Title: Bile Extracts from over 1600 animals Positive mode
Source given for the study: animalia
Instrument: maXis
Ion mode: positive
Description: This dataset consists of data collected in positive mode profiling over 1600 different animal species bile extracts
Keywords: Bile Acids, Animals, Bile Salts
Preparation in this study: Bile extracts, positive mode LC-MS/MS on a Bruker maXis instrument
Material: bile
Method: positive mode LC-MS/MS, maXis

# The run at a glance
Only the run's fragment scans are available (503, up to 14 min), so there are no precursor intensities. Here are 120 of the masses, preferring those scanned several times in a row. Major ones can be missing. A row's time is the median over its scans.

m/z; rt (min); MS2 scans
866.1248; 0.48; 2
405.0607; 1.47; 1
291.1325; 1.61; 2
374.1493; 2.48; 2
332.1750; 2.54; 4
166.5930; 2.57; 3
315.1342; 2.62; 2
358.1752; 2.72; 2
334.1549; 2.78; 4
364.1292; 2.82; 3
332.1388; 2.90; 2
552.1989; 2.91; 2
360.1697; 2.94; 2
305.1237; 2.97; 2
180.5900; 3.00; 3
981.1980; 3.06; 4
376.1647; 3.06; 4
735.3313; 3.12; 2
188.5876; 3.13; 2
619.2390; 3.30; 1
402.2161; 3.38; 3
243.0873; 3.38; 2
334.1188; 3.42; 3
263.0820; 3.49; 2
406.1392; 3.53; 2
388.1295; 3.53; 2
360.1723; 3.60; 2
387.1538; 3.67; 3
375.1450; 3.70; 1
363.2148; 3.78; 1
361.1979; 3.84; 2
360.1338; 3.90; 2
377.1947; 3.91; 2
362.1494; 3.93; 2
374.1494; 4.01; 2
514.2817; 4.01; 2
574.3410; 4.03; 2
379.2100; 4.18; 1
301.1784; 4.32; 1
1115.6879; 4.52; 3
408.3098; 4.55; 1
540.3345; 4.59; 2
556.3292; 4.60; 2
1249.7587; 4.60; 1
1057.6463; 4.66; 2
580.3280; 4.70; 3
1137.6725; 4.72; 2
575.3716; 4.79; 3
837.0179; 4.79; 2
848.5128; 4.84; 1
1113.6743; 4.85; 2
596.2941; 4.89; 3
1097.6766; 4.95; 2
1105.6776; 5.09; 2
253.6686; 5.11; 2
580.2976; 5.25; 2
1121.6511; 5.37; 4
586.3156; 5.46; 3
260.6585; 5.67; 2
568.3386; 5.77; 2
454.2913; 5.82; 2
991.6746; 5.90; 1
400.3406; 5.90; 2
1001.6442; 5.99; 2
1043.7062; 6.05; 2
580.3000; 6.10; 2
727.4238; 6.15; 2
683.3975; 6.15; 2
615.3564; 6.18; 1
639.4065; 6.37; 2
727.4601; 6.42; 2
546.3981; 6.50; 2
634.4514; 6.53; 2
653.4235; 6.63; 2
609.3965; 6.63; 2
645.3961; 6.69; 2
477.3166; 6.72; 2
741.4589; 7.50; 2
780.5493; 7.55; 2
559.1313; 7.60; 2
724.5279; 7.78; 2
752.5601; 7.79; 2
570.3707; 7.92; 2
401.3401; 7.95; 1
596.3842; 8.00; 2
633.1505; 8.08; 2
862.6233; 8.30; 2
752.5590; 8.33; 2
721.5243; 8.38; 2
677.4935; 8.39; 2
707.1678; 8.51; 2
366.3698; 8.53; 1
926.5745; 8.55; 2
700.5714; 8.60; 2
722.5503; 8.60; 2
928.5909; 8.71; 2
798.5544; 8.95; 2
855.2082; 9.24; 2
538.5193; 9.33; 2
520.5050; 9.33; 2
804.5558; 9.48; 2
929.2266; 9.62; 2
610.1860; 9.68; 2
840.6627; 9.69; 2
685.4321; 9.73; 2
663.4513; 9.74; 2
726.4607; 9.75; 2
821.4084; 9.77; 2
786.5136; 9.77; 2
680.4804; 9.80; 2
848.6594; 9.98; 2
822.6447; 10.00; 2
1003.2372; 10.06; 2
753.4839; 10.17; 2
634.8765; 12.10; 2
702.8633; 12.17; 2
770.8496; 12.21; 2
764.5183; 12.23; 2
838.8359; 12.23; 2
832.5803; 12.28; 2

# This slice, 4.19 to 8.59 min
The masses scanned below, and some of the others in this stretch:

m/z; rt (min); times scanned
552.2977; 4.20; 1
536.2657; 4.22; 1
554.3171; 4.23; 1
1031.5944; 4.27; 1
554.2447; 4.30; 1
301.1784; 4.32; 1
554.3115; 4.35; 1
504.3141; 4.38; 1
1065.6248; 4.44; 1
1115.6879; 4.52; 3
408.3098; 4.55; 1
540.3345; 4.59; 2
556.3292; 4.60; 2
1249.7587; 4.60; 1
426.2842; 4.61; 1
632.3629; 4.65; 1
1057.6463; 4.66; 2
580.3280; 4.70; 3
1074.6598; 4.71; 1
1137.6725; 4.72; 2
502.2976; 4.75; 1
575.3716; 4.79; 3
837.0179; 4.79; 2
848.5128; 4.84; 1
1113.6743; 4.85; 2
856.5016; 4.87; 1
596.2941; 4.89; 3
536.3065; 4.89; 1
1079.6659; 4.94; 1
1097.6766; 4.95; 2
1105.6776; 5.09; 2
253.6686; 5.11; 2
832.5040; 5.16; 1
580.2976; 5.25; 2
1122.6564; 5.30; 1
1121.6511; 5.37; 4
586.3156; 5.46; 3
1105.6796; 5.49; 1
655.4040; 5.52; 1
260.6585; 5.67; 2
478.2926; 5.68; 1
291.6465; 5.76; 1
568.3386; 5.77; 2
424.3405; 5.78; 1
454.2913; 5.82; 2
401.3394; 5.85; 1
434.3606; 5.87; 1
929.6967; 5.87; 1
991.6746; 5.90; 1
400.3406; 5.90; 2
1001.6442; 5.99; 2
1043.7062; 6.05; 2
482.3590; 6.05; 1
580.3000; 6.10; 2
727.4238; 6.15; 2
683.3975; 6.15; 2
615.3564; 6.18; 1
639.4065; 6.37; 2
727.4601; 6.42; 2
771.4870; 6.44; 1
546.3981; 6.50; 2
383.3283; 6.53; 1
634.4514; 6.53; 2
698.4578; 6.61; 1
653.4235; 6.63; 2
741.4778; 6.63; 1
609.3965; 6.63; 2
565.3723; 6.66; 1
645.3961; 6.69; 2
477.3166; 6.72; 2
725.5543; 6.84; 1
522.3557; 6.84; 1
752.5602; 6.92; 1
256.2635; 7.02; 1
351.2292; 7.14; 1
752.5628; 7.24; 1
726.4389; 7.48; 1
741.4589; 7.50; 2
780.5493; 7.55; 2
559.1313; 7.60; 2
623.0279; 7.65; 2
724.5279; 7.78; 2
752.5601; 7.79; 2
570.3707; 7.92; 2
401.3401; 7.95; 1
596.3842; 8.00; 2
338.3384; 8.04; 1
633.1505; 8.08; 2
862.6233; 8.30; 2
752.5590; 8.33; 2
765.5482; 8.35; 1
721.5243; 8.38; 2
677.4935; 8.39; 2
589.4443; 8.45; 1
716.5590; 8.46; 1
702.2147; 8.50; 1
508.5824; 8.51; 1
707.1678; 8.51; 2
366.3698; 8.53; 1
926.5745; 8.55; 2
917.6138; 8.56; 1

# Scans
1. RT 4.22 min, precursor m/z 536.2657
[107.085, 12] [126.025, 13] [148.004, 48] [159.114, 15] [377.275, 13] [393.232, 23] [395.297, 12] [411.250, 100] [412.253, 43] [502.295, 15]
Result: Ion C26H43NNaO7S+, likely [M+Na]+ of C26H43NO7S; structure open. Confidence 0.74. Likely class: Steroids and steroid derivatives.
Possible structures for C26H43NO7S [M+Na]+ (probability): 7-oxo-taurodeoxycholate, CC(CCC(=O)NCCS(=O)(=O)O)C1CCC2C3C(=O)CC4CC(O)CCC4(C)C3CC(O)C12C: 0.15 | CC(CCC(=O)NCCS(=O)(=O)O)C1CCC2C3C(O)CC4CC(=O)CCC4(C)C3CC(O)C12C: 0.03 | not listed: 0.82
Assigned peaks: m/z 411.250 C24H36NaO4+ | m/z 395.297 C24H43O2S+ | m/z 393.232 C19H37O6S+ | m/z 107.085 C8H11+

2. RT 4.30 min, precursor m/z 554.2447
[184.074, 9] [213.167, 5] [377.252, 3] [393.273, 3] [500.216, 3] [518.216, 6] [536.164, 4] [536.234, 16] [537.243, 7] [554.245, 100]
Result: Losses from the precursor: H2O to 536.234, 3 H2O to 500.216. No formula scored well. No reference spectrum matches.

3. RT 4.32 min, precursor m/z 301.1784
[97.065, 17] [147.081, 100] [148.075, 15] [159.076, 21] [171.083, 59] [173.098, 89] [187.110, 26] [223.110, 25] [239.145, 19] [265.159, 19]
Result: Losses from the precursor: 2 H2O to 265.159. No formula scored well. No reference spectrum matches.

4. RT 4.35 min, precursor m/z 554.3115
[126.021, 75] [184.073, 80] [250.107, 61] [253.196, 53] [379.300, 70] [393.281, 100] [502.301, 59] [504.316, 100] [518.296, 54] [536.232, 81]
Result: No formula scored well. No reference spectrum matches.

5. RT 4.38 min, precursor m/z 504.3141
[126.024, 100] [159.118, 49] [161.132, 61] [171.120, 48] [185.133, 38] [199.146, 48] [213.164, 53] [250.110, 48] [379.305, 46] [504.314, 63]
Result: Tentative composition C29H46NO4S+. Confidence 0.69.
Assigned peaks: m/z 504.314 C29H46NO4S+ precursor | m/z 379.305 C24H43OS+ | m/z 250.110 C10H20NO4S+ | m/z 213.164 C16H21+ | m/z 185.133 C14H17+ | m/z 171.120 C10H19S+ | m/z 161.132 C12H17+ | m/z 159.118 C12H15+

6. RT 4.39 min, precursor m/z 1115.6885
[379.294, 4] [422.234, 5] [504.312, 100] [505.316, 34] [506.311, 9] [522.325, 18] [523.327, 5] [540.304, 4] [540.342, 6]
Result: Ion formula C58H103N2O14S2+; adduct and structure open. Confidence 0.93. Likely class: Steroids and steroid derivatives.
Assigned peaks: m/z 379.294 C22H39N2O3+

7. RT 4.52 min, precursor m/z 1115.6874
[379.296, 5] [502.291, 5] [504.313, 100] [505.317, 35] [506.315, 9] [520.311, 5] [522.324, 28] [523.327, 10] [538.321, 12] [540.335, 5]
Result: Ion formula C58H103N2O14S2+; adduct and structure open. Confidence 0.93.
Assigned peaks: m/z 379.296 C22H39N2O3+

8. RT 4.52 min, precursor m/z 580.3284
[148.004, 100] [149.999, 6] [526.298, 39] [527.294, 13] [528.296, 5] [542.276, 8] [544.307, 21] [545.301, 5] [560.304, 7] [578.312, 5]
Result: Ion C29H51NNaO7S+, likely [M+Na]+ of C29H51NO7S; structure open. Confidence 0.93. Likely class: Steroids and steroid derivatives.
Assigned peaks: m/z 149.999 C5H5NNaOS+ | m/z 148.004 C2H7NNaO3S+

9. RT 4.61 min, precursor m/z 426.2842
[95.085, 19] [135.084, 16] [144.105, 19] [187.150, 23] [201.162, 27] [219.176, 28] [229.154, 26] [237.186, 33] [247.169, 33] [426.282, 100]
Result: Tentative composition C23H40NO6+.

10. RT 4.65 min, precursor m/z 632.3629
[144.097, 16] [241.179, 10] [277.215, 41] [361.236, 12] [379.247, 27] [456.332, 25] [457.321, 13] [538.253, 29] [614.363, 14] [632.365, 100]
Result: Losses from the precursor: C6H8O6 to 456.332. No formula scored well. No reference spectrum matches.

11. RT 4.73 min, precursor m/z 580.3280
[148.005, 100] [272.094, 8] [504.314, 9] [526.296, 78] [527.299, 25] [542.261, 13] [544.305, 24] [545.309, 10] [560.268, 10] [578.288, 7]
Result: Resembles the [M+Na]+ spectrum of (((3a,7a,14a)-3,7,14-trihydroxy-24-oxocholan-24-yl)amino)ethanesulfonic acid (CC(CCC(=O)NCCS(=O)(=O)O)C1CCC2(O)C3C(O)CC4CC(O)CCC4(C)C3CCC12C, m/z 538.2809); the precursor differs by +C3H6. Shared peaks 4, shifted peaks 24. So [M+Na]+ of C29H51NO7S. Treat the relationship as a lead only.
Assigned peaks: m/z 148.005 C2H7NNaO3S+

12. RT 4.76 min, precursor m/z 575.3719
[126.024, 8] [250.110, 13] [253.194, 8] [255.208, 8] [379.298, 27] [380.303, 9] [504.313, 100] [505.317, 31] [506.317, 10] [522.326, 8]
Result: Ion C29H55N2O7S+, likely [M+NH4]+ of C29H51NO7S; structure open. Confidence 0.97.
Possible structures for C29H51NO7S [M+NH4]+ (probability): CC(CCCC(C)C1CCC2C3C(O)CC4CC(O)CCC4(C)C3CC(O)C12C)C(=O)NCCS(=O)(=O)O: 0.47 | not listed: 0.53
Assigned peaks: m/z 522.326 C29H48NO5S+ | m/z 504.313 C29H46NO4S+ | m/z 255.208 C14H27N2O2+ | m/z 253.194 C19H25+ | m/z 250.110 C10H20NO4S+

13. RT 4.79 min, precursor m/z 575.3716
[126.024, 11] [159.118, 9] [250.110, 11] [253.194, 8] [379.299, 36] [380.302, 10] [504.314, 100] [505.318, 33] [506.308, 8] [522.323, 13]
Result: Ion C29H55N2O7S+, likely [M+NH4]+ of C29H51NO7S; structure open. Confidence 0.98. Likely class: Steroids and steroid derivatives.
Possible structures for C29H51NO7S [M+NH4]+ (probability): CC(CCCC(C)C1CCC2C3C(O)CC4CC(O)CCC4(C)C3CC(O)C12C)C(=O)NCCS(=O)(=O)O: 0.47 | not listed: 0.53
Assigned peaks: m/z 522.323 C29H48NO5S+ | m/z 504.314 C29H46NO4S+ | m/z 253.194 C19H25+ | m/z 250.110 C10H20NO4S+ | m/z 159.118 C12H15+ | m/z 126.024 C5H6N2S+•

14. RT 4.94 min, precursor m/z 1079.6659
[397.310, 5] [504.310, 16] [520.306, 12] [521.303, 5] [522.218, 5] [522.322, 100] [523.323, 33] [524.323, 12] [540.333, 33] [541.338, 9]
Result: Tentative composition C58H99N2O12S2+. This ion alone may not settle the call. Some main peaks are unassigned, so the spectrum may be mixed.

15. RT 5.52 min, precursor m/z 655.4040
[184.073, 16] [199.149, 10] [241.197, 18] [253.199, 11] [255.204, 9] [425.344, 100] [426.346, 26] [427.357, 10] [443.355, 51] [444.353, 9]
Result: Ion formula C35H59O11+; adduct and structure open. Confidence 0.96. Likely class: Steroids and steroid derivatives.
Assigned peaks: m/z 443.355 C29H47O3+ | m/z 427.357 C29H47O2+ | m/z 425.344 C29H45O2+ | m/z 241.197 C18H25+ | m/z 199.149 C15H19+

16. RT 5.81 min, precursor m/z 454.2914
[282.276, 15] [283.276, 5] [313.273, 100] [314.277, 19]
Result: Fragments are those of a lysophosphatidylethanolamine. Mass fits LPE 16:0, C21H44NO7P, as [M+H]+. The spectrum gives chain length, not branching or attachment site.
Assigned peaks: m/z 313.273 C19H37O3+

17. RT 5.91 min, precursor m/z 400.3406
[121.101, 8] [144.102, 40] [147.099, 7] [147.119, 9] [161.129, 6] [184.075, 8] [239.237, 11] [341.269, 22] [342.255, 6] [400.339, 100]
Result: Ion formula C23H46NO4+; adduct and structure open. Confidence 0.98.
Assigned peaks: m/z 400.339 C23H46NO4+ precursor | m/z 341.269 C20H37O4+ | m/z 239.237 C16H31O+ | m/z 144.102 C7H14NO2+ | m/z 121.101 C9H13+

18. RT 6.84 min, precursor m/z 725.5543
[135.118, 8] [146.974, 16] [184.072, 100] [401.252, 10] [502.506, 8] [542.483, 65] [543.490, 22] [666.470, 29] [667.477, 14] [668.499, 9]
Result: Tentative composition C41H78N2O6P+.

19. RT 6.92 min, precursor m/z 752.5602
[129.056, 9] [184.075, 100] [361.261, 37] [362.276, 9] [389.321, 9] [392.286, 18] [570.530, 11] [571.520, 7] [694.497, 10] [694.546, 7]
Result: Tentative composition C43H79NO7P+. Confidence 0.57.
Assigned peaks: m/z 389.321 C29H41+ | m/z 361.261 C22H35NO3+• | m/z 184.075 C12H10NO+

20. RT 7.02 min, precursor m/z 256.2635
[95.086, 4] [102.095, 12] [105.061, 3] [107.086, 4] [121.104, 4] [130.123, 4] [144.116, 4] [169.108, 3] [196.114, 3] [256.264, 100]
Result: Ion formula C16H34NO+; adduct and structure open. A better scan would help confirm this.

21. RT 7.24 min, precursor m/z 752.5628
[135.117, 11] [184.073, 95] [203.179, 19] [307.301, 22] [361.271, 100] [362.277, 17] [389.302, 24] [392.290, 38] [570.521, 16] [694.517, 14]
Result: Ion formula C43H79NO7P+; adduct and structure open. Confidence 0.98. Likely class: Glycerophospholipids.
Assigned peaks: m/z 694.517 C40H73NO6P+ | m/z 392.290 C20H43NO4P+ | m/z 361.271 C23H37O3+ | m/z 307.301 C21H39O+ | m/z 203.179 C15H23+ | m/z 184.073 C5H15NO4P+ | m/z 135.117 C10H15+

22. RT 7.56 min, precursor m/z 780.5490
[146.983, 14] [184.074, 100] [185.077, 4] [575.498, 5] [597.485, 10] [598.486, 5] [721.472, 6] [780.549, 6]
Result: Tentative composition C42H80NNaO8P+. Confidence 0.62. Likely class: Glycerophospholipids.
Assigned peaks: m/z 780.549 C42H80NNaO8P+ precursor | m/z 146.983 C2H5NaO4P+

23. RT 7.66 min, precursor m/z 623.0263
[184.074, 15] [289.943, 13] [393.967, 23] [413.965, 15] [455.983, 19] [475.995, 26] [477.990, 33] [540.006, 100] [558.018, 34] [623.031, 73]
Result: Reads as inorganic or metal-containing ion. Confidence 0.80.

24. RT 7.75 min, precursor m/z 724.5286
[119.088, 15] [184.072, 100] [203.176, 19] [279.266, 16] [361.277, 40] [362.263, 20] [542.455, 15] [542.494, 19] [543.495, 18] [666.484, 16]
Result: Tentative composition C41H75NO7P+.
Assigned peaks: m/z 666.484 C38H69NO6P+ | m/z 542.494 C36H64NO2+ | m/z 542.455 C35H60NO3+ | m/z 361.277 C26H35N+• | m/z 184.072 C5H15NO4P+

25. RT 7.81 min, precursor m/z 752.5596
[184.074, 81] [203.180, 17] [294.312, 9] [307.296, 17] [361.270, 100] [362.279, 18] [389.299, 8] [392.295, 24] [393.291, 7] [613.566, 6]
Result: Ion formula C43H79NO7P+; adduct and structure open. A better scan would help confirm this.

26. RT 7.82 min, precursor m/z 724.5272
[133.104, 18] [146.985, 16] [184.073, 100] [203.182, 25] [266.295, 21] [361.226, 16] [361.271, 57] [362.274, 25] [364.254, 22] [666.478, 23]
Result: Tentative composition C41H75NO7P+. Confidence 0.85. Likely class: Glycerophospholipids.
Assigned peaks: m/z 361.226 C21H31NO4+• | m/z 184.073 C5H15NO4P+ | m/z 146.985 C4H4O4P+

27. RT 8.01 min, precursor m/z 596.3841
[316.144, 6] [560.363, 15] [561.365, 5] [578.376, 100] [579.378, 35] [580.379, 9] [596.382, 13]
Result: Losses from the precursor: H2O to 578.376, 2 H2O to 560.363. No formula scored well. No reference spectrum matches.

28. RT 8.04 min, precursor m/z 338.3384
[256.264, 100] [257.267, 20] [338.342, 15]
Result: Likely N-cyclohexylhexadecanamide, CCCCCCCCCCCCCCCC(=O)NC1CCCCC1 or a close isomer (C22H43NO, [M+H]+). Confidence 0.74.
Assigned peaks: m/z 338.342 C22H44NO+ precursor | m/z 256.264 C16H34NO+

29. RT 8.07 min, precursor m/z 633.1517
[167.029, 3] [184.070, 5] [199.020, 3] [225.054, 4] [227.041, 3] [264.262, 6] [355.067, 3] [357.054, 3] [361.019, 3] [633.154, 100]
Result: Reads as siloxane background ion. A better scan would help confirm this. Confidence 0.91.

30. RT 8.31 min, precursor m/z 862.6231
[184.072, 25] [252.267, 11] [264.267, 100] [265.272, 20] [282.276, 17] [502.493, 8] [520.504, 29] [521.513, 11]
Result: Likely the lipid Hex2Cer 34:1;O2 (C46H87NO13, [M+H]+). A better scan would help confirm this. Confidence 0.77.
Assigned peaks: m/z 264.267 C18H34N+ | m/z 252.267 C17H34N+

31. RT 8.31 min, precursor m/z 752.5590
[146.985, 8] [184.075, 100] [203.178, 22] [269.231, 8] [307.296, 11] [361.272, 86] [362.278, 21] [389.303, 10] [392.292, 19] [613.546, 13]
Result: Ion formula C43H79NO7P+; adduct and structure open. Confidence 0.99. Likely class: Glycerophospholipids.
Assigned peaks: m/z 389.303 C25H41O3+ | m/z 361.272 C23H37O3+ | m/z 146.985 C4H4O4P+

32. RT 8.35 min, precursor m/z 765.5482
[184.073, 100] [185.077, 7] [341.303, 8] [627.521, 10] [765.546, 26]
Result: A weak lead: SM 38:6;O3, C43H77N2O7P, [M+H]+. A better scan would help confirm this. Confidence 0.55.
Assigned peaks: m/z 765.546 C43H78N2O7P+ precursor | m/z 341.303 C21H41O3+ | m/z 184.073 C5H15NO4P+

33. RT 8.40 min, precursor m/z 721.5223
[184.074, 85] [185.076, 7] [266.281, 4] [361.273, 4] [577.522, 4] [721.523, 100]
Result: A weak lead: SM 36:6;O2, C41H73N2O6P, [M+H]+. A better scan would help confirm this. Confidence 0.68.
Assigned peaks: m/z 721.523 C41H74N2O6P+ precursor | m/z 361.273 C23H37O3+

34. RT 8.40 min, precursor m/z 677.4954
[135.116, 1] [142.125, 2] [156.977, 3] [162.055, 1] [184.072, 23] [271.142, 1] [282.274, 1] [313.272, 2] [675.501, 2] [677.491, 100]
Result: Fragments with one fitting formula: 135.116 C10H15+. No formula scored well. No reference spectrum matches.

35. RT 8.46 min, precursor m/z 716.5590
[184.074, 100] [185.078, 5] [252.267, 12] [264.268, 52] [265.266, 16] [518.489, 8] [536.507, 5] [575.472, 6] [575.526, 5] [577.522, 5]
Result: [M+H]+ of PC O-32:2, C40H78NO7P (rule-based lipid annotation). Sum composition; the individual chains are not resolved.
Assigned peaks: m/z 577.522 C37H69O4+ | m/z 536.507 C34H66NO3+ | m/z 264.268 C18H34N+ | m/z 252.267 C17H34N+ | m/z 184.074 C5H15NO4P+

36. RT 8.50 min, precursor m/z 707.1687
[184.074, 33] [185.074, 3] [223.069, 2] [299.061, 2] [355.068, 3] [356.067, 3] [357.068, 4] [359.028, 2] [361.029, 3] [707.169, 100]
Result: Reads as siloxane background ion. A better scan would help confirm this. Confidence 0.93.

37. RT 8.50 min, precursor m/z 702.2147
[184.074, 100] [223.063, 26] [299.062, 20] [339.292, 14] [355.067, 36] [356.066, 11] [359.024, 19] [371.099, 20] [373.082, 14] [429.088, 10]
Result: Reads as siloxane background ion. A better scan would help confirm this. Confidence 0.93.

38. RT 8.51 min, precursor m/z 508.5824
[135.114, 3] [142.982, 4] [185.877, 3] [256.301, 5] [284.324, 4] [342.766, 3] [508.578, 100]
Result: Tentative composition C35H74N+. A better scan would help confirm this.

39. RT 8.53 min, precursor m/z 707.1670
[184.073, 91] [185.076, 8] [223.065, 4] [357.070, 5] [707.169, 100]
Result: Reads as siloxane background ion. A better scan would help confirm this. Confidence 0.93.

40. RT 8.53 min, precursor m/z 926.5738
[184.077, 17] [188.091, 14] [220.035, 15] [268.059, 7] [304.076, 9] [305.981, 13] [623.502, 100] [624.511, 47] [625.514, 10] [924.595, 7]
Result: Tentatively CCC=CCC=CCC=CCC=CCC=CCC=CCCC(=O)OC(COC(=O)CCCCCCCCCCCCCCC)COP(=O)(O)OCCNCC1(O)OCC(O)C(O)C1O or a related isomer (C49H84NO13P, [M+H]+). Confidence 0.52.
Assigned peaks: m/z 624.511 C37H71NO4P+ | m/z 188.091 C8H14NO4+ | m/z 184.077 C12H10NO+

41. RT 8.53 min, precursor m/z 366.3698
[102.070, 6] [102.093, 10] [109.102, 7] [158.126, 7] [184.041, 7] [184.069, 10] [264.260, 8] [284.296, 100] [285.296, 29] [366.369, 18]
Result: Ion C24H48NO+, likely [M+H]+ of C24H47NO; structure open. A better scan would help confirm this. Confidence 0.72.
Possible structures for C24H47NO [M+H]+ (probability): N-cyclohexyloctadecanamide, CCCCCCCCCCCCCCCCCC(=O)NC1CCCCC1: 0.46 | not listed: 0.54
Assigned peaks: m/z 366.369 C24H48NO+ precursor | m/z 284.296 C18H38NO+ | m/z 109.102 C8H13+

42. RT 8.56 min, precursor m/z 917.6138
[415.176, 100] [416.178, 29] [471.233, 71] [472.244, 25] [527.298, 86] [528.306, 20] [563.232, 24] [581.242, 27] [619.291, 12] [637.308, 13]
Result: [M+H]+ of C56H84O10; best candidate, uncertain: CC(C)(C)c1cc(CCC(=O)OCC(CO)(COC(=O)CCc2cc(C(C)(C)C)c(O)c(C(C)(C)C)c2)COC(=O)CCc2cc(C(C)(C)C)c(O)c(C(C)(C)C)c2)cc(C(C)(C)C)c1O. A better scan would help confirm this. Confidence 0.65.
Possible structures for C56H84O10 [M+H]+ (probability): CC(C)(C)c1cc(CCC(=O)OCC(CO)(COC(=O)CCc2cc(C(C)(C)C)c(O)c(C(C)(C)C)c2)COC(=O)CCc2cc(C(C)(C)C)c(O)c(C(C)(C)C)c2)cc(C(C)(C)C)c1O: 0.65 | not listed: 0.35
Assigned peaks: m/z 619.291 C36H43O9+ | m/z 581.242 C32H37O10+ | m/z 563.232 C32H35O9+ | m/z 528.306 C31H44O7+• | m/z 527.298 C31H43O7+ | m/z 472.244 C27H36O7+• | m/z 471.233 C34H31O2+ | m/z 415.176 C23H27O7+

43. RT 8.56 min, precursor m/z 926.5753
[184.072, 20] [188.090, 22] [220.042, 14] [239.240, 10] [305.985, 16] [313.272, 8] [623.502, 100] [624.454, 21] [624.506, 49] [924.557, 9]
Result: Tentative composition C49H85NO13P+. Confidence 0.79. Likely class: Glycerophospholipids.
Assigned peaks: m/z 624.454 C39H63NO3P+ | m/z 313.272 C19H37O3+ | m/z 305.985 C5H9NO12P+ | m/z 184.072 C5H15NO4P+

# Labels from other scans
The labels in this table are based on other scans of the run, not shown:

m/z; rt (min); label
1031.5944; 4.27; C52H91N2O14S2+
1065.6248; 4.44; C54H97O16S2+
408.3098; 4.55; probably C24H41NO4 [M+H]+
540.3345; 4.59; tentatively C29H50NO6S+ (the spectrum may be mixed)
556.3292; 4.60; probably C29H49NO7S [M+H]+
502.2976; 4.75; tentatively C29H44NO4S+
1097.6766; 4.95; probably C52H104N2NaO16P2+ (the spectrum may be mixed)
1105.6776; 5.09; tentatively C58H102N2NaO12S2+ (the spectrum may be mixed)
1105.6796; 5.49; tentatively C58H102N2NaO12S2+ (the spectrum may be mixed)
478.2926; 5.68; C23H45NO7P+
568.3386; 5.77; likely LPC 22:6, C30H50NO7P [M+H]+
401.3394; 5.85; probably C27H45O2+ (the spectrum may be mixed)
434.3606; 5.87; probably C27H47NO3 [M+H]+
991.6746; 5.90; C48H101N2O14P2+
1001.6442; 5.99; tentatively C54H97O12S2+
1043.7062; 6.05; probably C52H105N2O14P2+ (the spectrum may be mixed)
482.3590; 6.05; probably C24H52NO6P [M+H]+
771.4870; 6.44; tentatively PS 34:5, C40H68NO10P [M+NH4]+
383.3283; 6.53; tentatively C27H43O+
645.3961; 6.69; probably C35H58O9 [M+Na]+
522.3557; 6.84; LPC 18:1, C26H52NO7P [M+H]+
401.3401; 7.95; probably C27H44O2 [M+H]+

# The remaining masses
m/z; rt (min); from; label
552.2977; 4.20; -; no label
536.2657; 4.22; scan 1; probably C26H43NO7S [M+Na]+
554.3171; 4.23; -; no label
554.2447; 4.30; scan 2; no label
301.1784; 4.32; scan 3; no label
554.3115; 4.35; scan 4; no label
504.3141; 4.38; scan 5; tentatively C29H46NO4S+
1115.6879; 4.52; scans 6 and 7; C58H103N2O14S2+
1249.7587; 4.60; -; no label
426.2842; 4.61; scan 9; tentatively C23H40NO6+
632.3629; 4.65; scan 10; no label
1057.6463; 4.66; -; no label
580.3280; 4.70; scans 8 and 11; probably C29H51NO7S [M+Na]+
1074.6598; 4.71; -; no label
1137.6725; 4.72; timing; probably [2M+Na]+ of the molecule that gives 575.3716 (C29H51NO7S)
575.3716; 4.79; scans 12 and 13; probably C29H51NO7S [M+NH4]+
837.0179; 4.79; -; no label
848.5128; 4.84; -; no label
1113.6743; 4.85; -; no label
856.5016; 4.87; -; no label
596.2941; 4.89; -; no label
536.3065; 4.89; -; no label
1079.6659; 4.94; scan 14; tentatively C58H99N2O12S2+ (the spectrum may be mixed)
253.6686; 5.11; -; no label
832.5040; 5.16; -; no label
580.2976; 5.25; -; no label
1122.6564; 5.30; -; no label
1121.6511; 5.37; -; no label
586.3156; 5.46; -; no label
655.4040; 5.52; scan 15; C35H59O11+
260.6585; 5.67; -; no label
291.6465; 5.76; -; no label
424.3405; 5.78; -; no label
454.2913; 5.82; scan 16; LPE 16:0, C21H44NO7P [M+H]+
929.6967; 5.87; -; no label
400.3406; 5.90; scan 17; C23H46NO4+
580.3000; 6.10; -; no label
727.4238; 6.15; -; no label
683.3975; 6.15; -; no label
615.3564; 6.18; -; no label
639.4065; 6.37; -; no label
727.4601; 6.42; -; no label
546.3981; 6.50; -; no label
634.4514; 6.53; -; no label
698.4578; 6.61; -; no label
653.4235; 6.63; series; likely an ethoxylated polymer, one of a series 44.026 Da apart in neutral mass
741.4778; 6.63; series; likely an ethoxylated polymer, one of a series 44.026 Da apart in neutral mass
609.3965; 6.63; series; likely an ethoxylated polymer, one of a series 44.026 Da apart in neutral mass
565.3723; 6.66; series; likely an ethoxylated polymer, one of a series 44.026 Da apart in neutral mass
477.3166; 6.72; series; likely an ethoxylated polymer, one of a series 44.026 Da apart in neutral mass
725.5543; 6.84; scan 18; tentatively C41H78N2O6P+
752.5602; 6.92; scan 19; tentatively C43H79NO7P+
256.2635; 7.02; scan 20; probably C16H34NO+
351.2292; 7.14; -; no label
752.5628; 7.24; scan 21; C43H79NO7P+
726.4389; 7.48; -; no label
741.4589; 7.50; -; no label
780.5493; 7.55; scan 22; tentatively C42H80NNaO8P+
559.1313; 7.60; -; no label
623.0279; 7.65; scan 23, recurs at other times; probably an inorganic or metal-containing ion (perhaps background, or a peak's tail)
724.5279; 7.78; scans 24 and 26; tentatively C41H75NO7P+
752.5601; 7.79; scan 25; probably C43H79NO7P+
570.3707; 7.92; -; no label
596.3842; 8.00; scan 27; no label
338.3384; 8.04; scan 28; likely N-cyclohexylhexadecanamide or an isomer, C22H43NO [M+H]+, usually a lab contaminant
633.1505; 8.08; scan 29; probably a siloxane background ion
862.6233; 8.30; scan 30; likely Hex2Cer 34:1;O2, C46H87NO13 [M+H]+
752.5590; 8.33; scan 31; C43H79NO7P+
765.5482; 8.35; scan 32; tentatively SM 38:6;O3, C43H77N2O7P [M+H]+
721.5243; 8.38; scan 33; tentatively SM 36:6;O2, C41H73N2O6P [M+H]+
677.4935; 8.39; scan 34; no label
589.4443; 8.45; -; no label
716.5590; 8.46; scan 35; PC O-32:2, C40H78NO7P [M+H]+
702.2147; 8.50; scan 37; probably a siloxane background ion
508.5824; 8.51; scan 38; tentatively C35H74N+
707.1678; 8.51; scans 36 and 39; probably a siloxane background ion
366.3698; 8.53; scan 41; probably C24H47NO [M+H]+
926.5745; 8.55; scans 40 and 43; tentatively CCC=CCC=CCC=CCC=CCC=CCC=CCCC(=O)OC(COC(=O)CCCCCCCCCCCCCCC)COP(=O)(O)OCCNCC1(O)OCC(O)C(O)C1O or an isomer, C49H84NO13P [M+H]+
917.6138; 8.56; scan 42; tentatively CC(C)(C)c1cc(CCC(=O)OCC(CO)(COC(=O)CCc2cc(C(C)(C)C)c(O)c(C(C)(C)C)c2)COC(=O)CCc2cc(C(C)(C)C)c(O)c(C(C)(C)C)c2)cc(C(C)(C)C)c1O, C56H84O10 [M+H]+, usually a lab contaminant

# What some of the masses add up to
- At 4.79 min, 2 masses probably come from one molecule, C29H51NO7S: 575.3716 [M+NH4]+ and 1137.6725 [2M+Na]+.